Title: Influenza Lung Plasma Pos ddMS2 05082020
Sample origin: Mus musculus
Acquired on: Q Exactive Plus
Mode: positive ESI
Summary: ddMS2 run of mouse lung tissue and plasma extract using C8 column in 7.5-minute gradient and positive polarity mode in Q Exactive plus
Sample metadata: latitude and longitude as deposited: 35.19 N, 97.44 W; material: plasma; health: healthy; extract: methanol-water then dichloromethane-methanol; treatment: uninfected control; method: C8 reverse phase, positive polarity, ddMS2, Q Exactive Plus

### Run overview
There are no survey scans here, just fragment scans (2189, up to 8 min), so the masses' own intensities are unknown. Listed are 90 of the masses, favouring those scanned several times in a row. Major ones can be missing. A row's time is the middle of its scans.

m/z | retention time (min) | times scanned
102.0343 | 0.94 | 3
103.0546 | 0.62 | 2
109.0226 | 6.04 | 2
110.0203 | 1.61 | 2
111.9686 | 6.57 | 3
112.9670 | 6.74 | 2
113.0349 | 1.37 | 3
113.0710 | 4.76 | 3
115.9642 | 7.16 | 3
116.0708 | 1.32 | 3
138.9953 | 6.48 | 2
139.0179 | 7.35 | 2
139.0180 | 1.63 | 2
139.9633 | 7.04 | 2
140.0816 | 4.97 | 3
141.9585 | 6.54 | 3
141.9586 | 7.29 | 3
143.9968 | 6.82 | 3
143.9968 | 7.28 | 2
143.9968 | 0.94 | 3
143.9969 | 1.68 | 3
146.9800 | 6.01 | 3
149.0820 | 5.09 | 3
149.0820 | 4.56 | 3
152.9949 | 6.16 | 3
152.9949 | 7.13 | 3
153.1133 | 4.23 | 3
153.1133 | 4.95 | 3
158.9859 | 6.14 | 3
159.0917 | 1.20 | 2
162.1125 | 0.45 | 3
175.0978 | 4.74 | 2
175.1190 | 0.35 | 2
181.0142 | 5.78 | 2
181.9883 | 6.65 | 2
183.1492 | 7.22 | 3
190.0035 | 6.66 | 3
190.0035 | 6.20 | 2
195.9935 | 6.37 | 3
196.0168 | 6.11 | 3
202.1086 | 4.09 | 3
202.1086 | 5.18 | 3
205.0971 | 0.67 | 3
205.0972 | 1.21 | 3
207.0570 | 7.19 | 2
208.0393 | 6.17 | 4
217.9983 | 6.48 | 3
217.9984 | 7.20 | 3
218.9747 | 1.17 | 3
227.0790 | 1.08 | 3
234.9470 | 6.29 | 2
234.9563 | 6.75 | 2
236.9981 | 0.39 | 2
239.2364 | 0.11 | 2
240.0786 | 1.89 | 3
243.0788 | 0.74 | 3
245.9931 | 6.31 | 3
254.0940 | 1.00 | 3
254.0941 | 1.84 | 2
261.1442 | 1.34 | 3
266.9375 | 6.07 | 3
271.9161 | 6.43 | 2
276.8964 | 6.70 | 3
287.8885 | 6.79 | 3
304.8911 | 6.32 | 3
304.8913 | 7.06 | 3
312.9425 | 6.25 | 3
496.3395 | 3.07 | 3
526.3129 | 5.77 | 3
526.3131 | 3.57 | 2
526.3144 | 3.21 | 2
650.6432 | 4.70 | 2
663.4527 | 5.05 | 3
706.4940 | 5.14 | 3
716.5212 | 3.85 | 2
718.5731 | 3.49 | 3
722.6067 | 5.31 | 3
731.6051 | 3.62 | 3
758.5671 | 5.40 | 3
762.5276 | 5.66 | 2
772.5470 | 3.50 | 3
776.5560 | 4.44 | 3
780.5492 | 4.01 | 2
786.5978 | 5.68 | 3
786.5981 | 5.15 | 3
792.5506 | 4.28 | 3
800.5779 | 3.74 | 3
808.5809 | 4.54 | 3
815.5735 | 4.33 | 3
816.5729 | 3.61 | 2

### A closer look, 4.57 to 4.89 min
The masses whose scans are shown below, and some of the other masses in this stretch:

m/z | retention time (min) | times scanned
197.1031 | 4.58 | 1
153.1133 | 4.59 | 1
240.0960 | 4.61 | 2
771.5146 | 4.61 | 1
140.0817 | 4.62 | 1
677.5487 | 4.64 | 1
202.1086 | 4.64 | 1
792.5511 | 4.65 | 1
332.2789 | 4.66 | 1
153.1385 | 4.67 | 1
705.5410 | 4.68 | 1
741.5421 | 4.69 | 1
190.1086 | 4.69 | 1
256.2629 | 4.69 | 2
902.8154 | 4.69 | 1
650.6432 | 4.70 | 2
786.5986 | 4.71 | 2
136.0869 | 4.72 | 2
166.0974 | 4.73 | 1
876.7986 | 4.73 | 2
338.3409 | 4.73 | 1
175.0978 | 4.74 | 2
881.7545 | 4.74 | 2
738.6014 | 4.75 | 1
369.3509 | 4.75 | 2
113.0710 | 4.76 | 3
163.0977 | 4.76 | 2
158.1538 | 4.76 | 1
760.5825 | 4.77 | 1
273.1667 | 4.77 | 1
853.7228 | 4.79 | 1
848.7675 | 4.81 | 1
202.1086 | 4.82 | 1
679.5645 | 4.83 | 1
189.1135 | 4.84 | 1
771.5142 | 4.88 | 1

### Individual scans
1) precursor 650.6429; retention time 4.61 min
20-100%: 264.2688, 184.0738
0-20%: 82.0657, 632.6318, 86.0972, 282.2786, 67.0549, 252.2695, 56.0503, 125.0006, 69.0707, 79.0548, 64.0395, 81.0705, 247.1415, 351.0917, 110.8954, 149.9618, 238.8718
Fragments are those of a ceramide. Mass fits Cer 18:1;O2/24:0, C42H83NO3, as [M+H]+. Double-bond positions are not determined.
Peak formulas, by exact mass: 56.0503: C3H6N+; 67.0549: C5H7+; 82.0657: C5H8N+; 252.2695: C17H34N+; 264.2688: C18H34N+

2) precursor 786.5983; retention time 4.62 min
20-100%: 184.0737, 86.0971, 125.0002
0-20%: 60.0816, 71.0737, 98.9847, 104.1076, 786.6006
PC 36:2, C44H84NO8P, [M+H]+; phosphatidylcholine by its class-specific fragments.
Peak formulas, by exact mass: 60.0816: C3H10N+; 86.0971: C5H12N+; 125.0002: C2H6O4P+; 184.0737: C5H15NO4P+; 786.6006: precursor

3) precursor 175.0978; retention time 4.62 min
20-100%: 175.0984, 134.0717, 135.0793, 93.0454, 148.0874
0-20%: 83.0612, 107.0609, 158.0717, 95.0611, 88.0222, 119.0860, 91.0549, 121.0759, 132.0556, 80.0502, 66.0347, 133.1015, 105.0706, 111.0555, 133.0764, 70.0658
Ion formula C9H11N4+; adduct and structure open. Confidence 0.99.
Peak formulas, by exact mass: 66.0347: C4H4N+ (loss of C5H7N3); 70.0658: C4H8N+ (loss of C5H3N3); 80.0502: C5H6N+ (loss of C4H5N3); 83.0612: C4H7N2+ (loss of C5H4N2); 91.0549: C7H7+ (loss of C2H4N4); 93.0454: C5H5N2+ (loss of C4H6N2); 95.0611: C5H7N2+ (loss of C4H4N2); 107.0609: C6H7N2+ (loss of C3H4N2); 121.0759: C7H9N2+ (loss of C2H2N2); 132.0556: C7H6N3+ (loss of C2H5N); 133.0764: C8H9N2+ (loss of CH2N2); 134.0717: C7H8N3+ (loss of C2H3N); 135.0793: C7H9N3+•; 148.0874: C8H10N3+ (loss of HCN); 158.0717: C9H8N3+ (loss of NH3); 175.0984: precursor

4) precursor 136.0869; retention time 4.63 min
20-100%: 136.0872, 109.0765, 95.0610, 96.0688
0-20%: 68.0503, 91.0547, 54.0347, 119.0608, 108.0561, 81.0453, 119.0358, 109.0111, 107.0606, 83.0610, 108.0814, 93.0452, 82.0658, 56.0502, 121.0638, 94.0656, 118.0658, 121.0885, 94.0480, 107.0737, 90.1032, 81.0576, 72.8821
Ion formula C7H10N3+; adduct and structure open. Confidence 1.00.
Peak formulas, by exact mass: 54.0347: C3H4N+ (loss of C4H6N2); 56.0502: C3H6N+ (loss of C4H4N2); 68.0503: C4H6N+ (loss of C3H4N2); 81.0453: C4H5N2+ (loss of C3H5N); 82.0658: C5H8N+ (loss of C2H2N2); 83.0610: C4H7N2+ (loss of C3H3N); 93.0452: C5H5N2+ (loss of C2H5N); 94.0656: C6H8N+ (loss of CH2N2); 95.0610: C5H7N2+ (loss of C2H3N); 107.0606: C6H7N2+ (loss of CH3N); 108.0561: C5H6N3+ (loss of C2H4); 109.0765: C6H9N2+ (loss of HCN); 119.0608: C7H7N2+ (loss of NH3); 136.0872: precursor

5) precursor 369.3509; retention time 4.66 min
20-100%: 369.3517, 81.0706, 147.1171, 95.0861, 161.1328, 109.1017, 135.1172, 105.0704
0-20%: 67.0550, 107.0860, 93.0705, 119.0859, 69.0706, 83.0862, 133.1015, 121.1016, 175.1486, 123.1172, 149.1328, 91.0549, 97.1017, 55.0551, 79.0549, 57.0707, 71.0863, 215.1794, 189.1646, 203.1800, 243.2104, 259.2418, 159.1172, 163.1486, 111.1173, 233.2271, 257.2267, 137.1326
Ion formula C27H45+; adduct and structure open. Confidence 1.00. Class: Steroids and steroid derivatives.
Peak formulas, by exact mass: 55.0551: C4H7+; 57.0707: C4H9+; 67.0550: C5H7+; 69.0706: C5H9+; 71.0863: C5H11+; 79.0549: C6H7+; 81.0706: C6H9+; 83.0862: C6H11+; 91.0549: C7H7+; 93.0705: C7H9+; 95.0861: C7H11+; 97.1017: C7H13+; 105.0704: C8H9+; 107.0860: C8H11+; 109.1017: C8H13+; 111.1173: C8H15+; 119.0859: C9H11+; 121.1016: C9H13+; 123.1172: C9H15+; 133.1015: C10H13+; 135.1172: C10H15+; 137.1326: C10H17+; 147.1171: C11H15+; 149.1328: C11H17+; 159.1172: C12H15+; 161.1328: C12H17+; 163.1486: C12H19+; 175.1486: C13H19+ (loss of C14H26); 189.1646: C14H21+ (loss of C13H24); 203.1800: C15H23+ (loss of C12H22); 215.1794: C16H23+ (loss of C11H22); 233.2271: C17H29+ (loss of C10H16); 257.2267: C19H29+ (loss of C8H16); 369.3517: precursor

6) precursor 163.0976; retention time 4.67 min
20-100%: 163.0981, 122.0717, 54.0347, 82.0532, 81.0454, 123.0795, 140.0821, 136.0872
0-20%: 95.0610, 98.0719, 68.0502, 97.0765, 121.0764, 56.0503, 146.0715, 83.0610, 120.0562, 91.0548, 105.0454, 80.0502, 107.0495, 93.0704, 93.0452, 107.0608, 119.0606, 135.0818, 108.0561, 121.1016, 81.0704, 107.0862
Ion formula C8H11N4+; adduct and structure open. Confidence 1.00.
Peak formulas, by exact mass: 54.0347: C3H4N+ (loss of C5H7N3); 81.0454: C4H5N2+ (loss of C4H6N2); 95.0610: C5H7N2+ (loss of C3H4N2); 98.0719: C4H8N3+ (loss of C4H3N); 122.0717: C6H8N3+ (loss of C2H3N); 123.0795: C6H9N3+•; 136.0872: C7H10N3+ (loss of HCN); 163.0981: precursor

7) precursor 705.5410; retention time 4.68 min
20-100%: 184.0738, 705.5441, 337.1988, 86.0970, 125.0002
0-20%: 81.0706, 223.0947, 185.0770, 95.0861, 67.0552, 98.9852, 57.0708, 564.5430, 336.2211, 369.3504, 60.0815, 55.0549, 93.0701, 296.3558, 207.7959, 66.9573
Fragments with one fitting formula: 95.0861 C7H11+, 86.0970 C5H12N+, 81.0706 C6H9+, 67.0552 C5H7+, 57.0708 C4H9+.

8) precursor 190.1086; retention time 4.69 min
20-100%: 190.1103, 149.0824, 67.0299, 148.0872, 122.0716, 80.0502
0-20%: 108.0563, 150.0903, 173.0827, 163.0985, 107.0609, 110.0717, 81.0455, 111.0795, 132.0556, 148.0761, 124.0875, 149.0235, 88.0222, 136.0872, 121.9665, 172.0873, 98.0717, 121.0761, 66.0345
Ion formula C9H12N5+; adduct and structure open. Confidence 0.99.
Peak formulas, by exact mass: 66.0345: C4H4N+ (loss of C5H8N4); 67.0299: C3H3N2+ (loss of C6H9N3); 80.0502: C5H6N+ (loss of C4H6N4); 81.0455: C4H5N2+ (loss of C5H7N3); 98.0717: C4H8N3+ (loss of C5H4N2); 107.0609: C6H7N2+ (loss of C3H5N3); 108.0563: C5H6N3+ (loss of C4H6N2); 110.0717: C5H8N3+ (loss of C4H4N2); 121.0761: C7H9N2+ (loss of C2H3N3); 122.0716: C6H8N3+ (loss of C3H4N2); 124.0875: C6H10N3+ (loss of C3H2N2); 132.0556: C7H6N3+ (loss of C2H6N2); 136.0872: C7H10N3+ (loss of C2H2N2); 148.0872: C8H10N3+ (loss of CH2N2); 149.0824: C7H9N4+ (loss of C2H3N); 150.0903: C7H10N4+•; 163.0985: C8H11N4+ (loss of HCN); 173.0827: C9H9N4+ (loss of NH3); 190.1103: precursor

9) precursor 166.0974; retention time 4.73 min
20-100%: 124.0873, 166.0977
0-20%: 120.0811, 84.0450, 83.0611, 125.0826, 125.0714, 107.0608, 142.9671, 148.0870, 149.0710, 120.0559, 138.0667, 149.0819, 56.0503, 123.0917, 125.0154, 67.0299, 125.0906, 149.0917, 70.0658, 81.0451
Ion C8H12N3O+, likely [M+H]+ of C8H11N3O; structure open. Confidence 0.85.
Peak formulas, by exact mass: 83.0611: C4H7N2+ (loss of C4H5NO); 84.0450: C4H6NO+ (loss of C4H6N2); 107.0608: C6H7N2+ (loss of C2H5NO); 124.0873: C6H10N3+ (loss of C2H2O); 125.0714: C6H9N2O+ (loss of C2H3N); 166.0977: precursor

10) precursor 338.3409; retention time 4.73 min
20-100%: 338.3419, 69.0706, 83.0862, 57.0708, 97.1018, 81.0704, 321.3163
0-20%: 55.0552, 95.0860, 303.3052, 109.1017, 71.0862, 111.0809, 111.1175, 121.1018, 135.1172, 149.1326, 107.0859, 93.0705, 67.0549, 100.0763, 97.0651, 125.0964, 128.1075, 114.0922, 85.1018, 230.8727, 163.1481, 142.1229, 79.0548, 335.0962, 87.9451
C22H43NO, seen as [M+H]+: FA 22:1 amide. (fatty acid amide).
Peak formulas, by exact mass: 55.0552: C4H7+; 57.0708: C4H9+; 67.0549: C5H7+; 69.0706: C5H9+; 71.0862: C5H11+; 79.0548: C6H7+; 81.0704: C6H9+; 83.0862: C6H11+; 85.1018: C6H13+; 93.0705: C7H9+; 95.0860: C7H11+; 97.0651: C6H9O+; 97.1018: C7H13+; 100.0763: C5H10NO+; 107.0859: C8H11+; 109.1017: C8H13+; 111.0809: C7H11O+; 111.1175: C8H15+; 114.0922: C6H12NO+; 121.1018: C9H13+; 125.0964: C8H13O+; 128.1075: C7H14NO+; 135.1172: C10H15+; 142.1229: C8H16NO+ (loss of C14H28); 149.1326: C11H17+; 163.1481: C12H19+; 303.3052: C22H39+ (loss of H2O + NH3); 321.3163: C22H41O+ (loss of NH3); 338.3419: precursor

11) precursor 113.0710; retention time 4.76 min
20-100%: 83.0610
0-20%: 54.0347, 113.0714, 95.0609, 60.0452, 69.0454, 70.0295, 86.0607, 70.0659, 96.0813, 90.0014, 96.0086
Ion formula C5H9N2O+; adduct and structure open. Confidence 1.00.
Chance of each structure for C5H8N2O [M+H]+: 2H-pyrimidin-1-ylmethanol, OCN1C=CC=NC1 (0.24); N#CCCN1COC1 (in silico) (0.03); something else (0.73)
Peak formulas, by exact mass: 54.0347: C3H4N+ (loss of C2H5NO); 83.0610: C4H7N2+ (loss of CH2O); 113.0714: precursor

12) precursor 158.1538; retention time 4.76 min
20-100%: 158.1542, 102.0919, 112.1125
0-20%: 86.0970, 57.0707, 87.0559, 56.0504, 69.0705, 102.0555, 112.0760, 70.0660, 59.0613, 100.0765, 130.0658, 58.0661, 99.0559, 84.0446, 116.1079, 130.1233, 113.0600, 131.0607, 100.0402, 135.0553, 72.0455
Ion C9H20NO+, likely [M+H]+ of C9H19NO; structure open. Confidence 0.92.
Peak formulas, by exact mass: 56.0504: C3H6N+ (loss of C6H14O); 57.0707: C4H9+ (loss of C5H11NO); 58.0661: C3H8N+ (loss of C6H12O); 69.0705: C5H9+ (loss of C4H11NO); 70.0660: C4H8N+ (loss of C5H12O); 86.0970: C5H12N+ (loss of C4H8O); 100.0765: C5H10NO+ (loss of C4H10); 102.0919: C5H12NO+ (loss of C4H8); 112.1125: C7H14N+ (loss of C2H6O); 116.1079: C6H14NO+ (loss of C3H6); 158.1542: precursor

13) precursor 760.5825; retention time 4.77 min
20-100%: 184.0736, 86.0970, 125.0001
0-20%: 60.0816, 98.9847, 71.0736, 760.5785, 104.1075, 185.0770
PC 34:1, C42H82NO8P, [M+H]+; phosphatidylcholine by its class-specific fragments. Sum composition; the individual chains are not resolved.
Peak formulas, by exact mass: 60.0816: C3H10N+; 86.0970: C5H12N+; 125.0001: C2H6O4P+; 184.0736: C5H15NO4P+

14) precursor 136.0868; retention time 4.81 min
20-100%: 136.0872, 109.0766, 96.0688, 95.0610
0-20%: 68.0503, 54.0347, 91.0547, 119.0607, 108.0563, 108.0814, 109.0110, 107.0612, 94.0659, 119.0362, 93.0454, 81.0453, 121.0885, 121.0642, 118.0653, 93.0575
Ion formula C7H10N3+; adduct and structure open. Confidence 1.00.
Peak formulas, by exact mass: 54.0347: C3H4N+ (loss of C4H6N2); 68.0503: C4H6N+ (loss of C3H4N2); 93.0454: C5H5N2+ (loss of C2H5N); 94.0659: C6H8N+ (loss of CH2N2); 95.0610: C5H7N2+ (loss of C2H3N); 107.0612: C6H7N2+ (loss of CH3N); 108.0563: C5H6N3+ (loss of C2H4); 109.0766: C6H9N2+ (loss of HCN); 119.0607: C7H7N2+ (loss of NH3); 136.0872: precursor

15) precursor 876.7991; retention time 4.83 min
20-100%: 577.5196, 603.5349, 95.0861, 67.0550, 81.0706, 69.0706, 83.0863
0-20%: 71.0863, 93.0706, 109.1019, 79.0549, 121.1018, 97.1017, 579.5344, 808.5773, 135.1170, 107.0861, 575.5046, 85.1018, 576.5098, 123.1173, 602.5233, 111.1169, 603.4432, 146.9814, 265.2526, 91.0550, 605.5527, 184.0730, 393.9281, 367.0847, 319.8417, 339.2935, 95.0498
[M+NH4]+ of TG 52:2, C55H102O6 (rule-based lipid annotation). Sum composition; the individual chains are not resolved.
Peak formulas, by exact mass: 67.0550: C5H7+; 69.0706: C5H9+; 71.0863: C5H11+; 79.0549: C6H7+; 81.0706: C6H9+; 83.0863: C6H11+; 85.1018: C6H13+; 93.0706: C7H9+; 95.0861: C7H11+; 97.1017: C7H13+; 107.0861: C8H11+; 109.1019: C8H13+; 121.1018: C9H13+; 135.1170: C10H15+; 575.5046: C37H67O4+; 577.5196: C37H69O4+; 603.5349: C39H71O4+

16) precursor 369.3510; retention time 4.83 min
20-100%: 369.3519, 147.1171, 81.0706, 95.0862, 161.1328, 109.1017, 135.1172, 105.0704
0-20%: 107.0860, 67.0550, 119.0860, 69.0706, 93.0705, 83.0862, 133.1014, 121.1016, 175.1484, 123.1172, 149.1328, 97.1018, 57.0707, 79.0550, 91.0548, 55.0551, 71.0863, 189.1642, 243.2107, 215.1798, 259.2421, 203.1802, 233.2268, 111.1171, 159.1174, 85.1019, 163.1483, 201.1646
Ion formula C27H45+; adduct and structure open. Confidence 1.00.
Peak formulas, by exact mass: 55.0551: C4H7+; 57.0707: C4H9+; 67.0550: C5H7+; 69.0706: C5H9+; 71.0863: C5H11+; 79.0550: C6H7+; 81.0706: C6H9+; 83.0862: C6H11+; 85.1019: C6H13+; 91.0548: C7H7+; 93.0705: C7H9+; 95.0862: C7H11+; 97.1018: C7H13+; 105.0704: C8H9+; 107.0860: C8H11+; 109.1017: C8H13+; 111.1171: C8H15+; 119.0860: C9H11+; 121.1016: C9H13+; 123.1172: C9H15+; 133.1014: C10H13+; 135.1172: C10H15+; 147.1171: C11H15+; 149.1328: C11H17+; 159.1174: C12H15+; 161.1328: C12H17+; 163.1483: C12H19+; 175.1484: C13H19+ (loss of C14H26); 189.1642: C14H21+ (loss of C13H24); 201.1646: C15H21+ (loss of C12H24); 203.1802: C15H23+ (loss of C12H22); 215.1798: C16H23+ (loss of C11H22); 233.2268: C17H29+ (loss of C10H16); 243.2107: C18H27+ (loss of C9H18); 259.2421: C19H31+ (loss of C8H14); 369.3519: precursor

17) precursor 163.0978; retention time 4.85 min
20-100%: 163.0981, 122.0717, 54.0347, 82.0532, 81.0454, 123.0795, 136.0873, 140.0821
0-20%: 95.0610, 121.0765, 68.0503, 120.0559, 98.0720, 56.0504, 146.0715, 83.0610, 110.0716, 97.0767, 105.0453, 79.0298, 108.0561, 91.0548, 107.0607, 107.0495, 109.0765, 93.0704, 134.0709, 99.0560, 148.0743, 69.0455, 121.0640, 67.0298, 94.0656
Ion formula C8H11N4+; adduct and structure open. Confidence 1.00.
Peak formulas, by exact mass: 54.0347: C3H4N+ (loss of C5H7N3); 68.0503: C4H6N+ (loss of C4H5N3); 81.0454: C4H5N2+ (loss of C4H6N2); 95.0610: C5H7N2+ (loss of C3H4N2); 121.0765: C7H9N2+ (loss of CH2N2); 122.0717: C6H8N3+ (loss of C2H3N); 123.0795: C6H9N3+•; 136.0873: C7H10N3+ (loss of HCN); 163.0981: precursor

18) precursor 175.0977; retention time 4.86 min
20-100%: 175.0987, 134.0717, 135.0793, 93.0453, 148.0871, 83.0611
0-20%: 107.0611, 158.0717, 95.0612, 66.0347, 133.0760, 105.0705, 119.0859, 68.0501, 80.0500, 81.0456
Ion formula C9H11N4+; adduct and structure open. Confidence 0.99.
Peak formulas, by exact mass: 66.0347: C4H4N+ (loss of C5H7N3); 68.0501: C4H6N+ (loss of C5H5N3); 80.0500: C5H6N+ (loss of C4H5N3); 81.0456: C4H5N2+ (loss of C5H6N2); 83.0611: C4H7N2+ (loss of C5H4N2); 93.0453: C5H5N2+ (loss of C4H6N2); 95.0612: C5H7N2+ (loss of C4H4N2); 107.0611: C6H7N2+ (loss of C3H4N2); 133.0760: C8H9N2+ (loss of CH2N2); 134.0717: C7H8N3+ (loss of C2H3N); 135.0793: C7H9N3+•; 148.0871: C8H10N3+ (loss of HCN); 158.0717: C9H8N3+ (loss of NH3); 175.0987: precursor

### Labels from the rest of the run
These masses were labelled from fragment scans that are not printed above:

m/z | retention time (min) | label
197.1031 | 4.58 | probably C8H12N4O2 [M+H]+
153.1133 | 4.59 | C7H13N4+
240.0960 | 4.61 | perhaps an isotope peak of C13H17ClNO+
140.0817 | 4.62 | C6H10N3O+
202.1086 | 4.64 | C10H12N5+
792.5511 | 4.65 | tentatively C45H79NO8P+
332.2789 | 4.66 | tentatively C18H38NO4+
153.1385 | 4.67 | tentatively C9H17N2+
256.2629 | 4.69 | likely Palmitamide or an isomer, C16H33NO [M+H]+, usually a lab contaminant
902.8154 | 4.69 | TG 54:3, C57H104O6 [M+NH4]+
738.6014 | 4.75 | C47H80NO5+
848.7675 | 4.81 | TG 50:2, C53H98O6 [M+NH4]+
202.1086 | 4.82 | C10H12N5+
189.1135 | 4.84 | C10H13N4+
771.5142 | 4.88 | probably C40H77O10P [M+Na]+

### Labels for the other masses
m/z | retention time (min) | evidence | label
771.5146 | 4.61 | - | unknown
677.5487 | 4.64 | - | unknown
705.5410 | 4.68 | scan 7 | unknown
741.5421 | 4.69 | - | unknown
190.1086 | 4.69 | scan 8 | C9H12N5+
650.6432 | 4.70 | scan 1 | Cer 18:1;O2/24:0, C42H83NO3 [M+H]+
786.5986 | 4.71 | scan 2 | PC 36:2, C44H84NO8P [M+H]+
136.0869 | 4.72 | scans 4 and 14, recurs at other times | C7H10N3+ (perhaps background, or a peak's tail)
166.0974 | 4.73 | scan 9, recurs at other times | probably C8H11N3O [M+H]+ (perhaps background, or a peak's tail)
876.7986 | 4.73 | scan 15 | TG 52:2, C55H102O6 [M+NH4]+
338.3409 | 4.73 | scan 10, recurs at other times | putatively FA 22:1 amide, C22H43NO [M+H]+, usually a lab contaminant (perhaps background, or a peak's tail)
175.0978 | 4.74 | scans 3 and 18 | C9H11N4+
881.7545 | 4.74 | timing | probably [M+Na]+ of the molecule that gives 876.7986 (TG 52:2)
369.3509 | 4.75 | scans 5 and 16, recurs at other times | C27H45+ (perhaps background, or a peak's tail)
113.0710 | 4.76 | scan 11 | C5H9N2O+
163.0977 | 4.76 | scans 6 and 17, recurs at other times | C8H11N4+ (perhaps background, or a peak's tail)
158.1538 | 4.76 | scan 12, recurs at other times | probably C9H19NO [M+H]+ (perhaps background, or a peak's tail)
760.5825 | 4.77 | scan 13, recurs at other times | PC 34:1, C42H82NO8P [M+H]+ (perhaps background, or a peak's tail)
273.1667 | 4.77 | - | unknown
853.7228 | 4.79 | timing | probably [M+Na]+ of the molecule that gives 848.7675 (TG 50:2)
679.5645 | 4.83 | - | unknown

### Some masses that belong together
- At 4.73 min, 2 masses probably come from one molecule, TG 52:2 (C55H102O6): 876.7986 [M+NH4]+ and 881.7545 [M+Na]+.
- At 4.81 min, 2 masses probably come from one molecule, TG 50:2 (C53H98O6): 848.7675 [M+NH4]+ and 853.7228 [M+Na]+.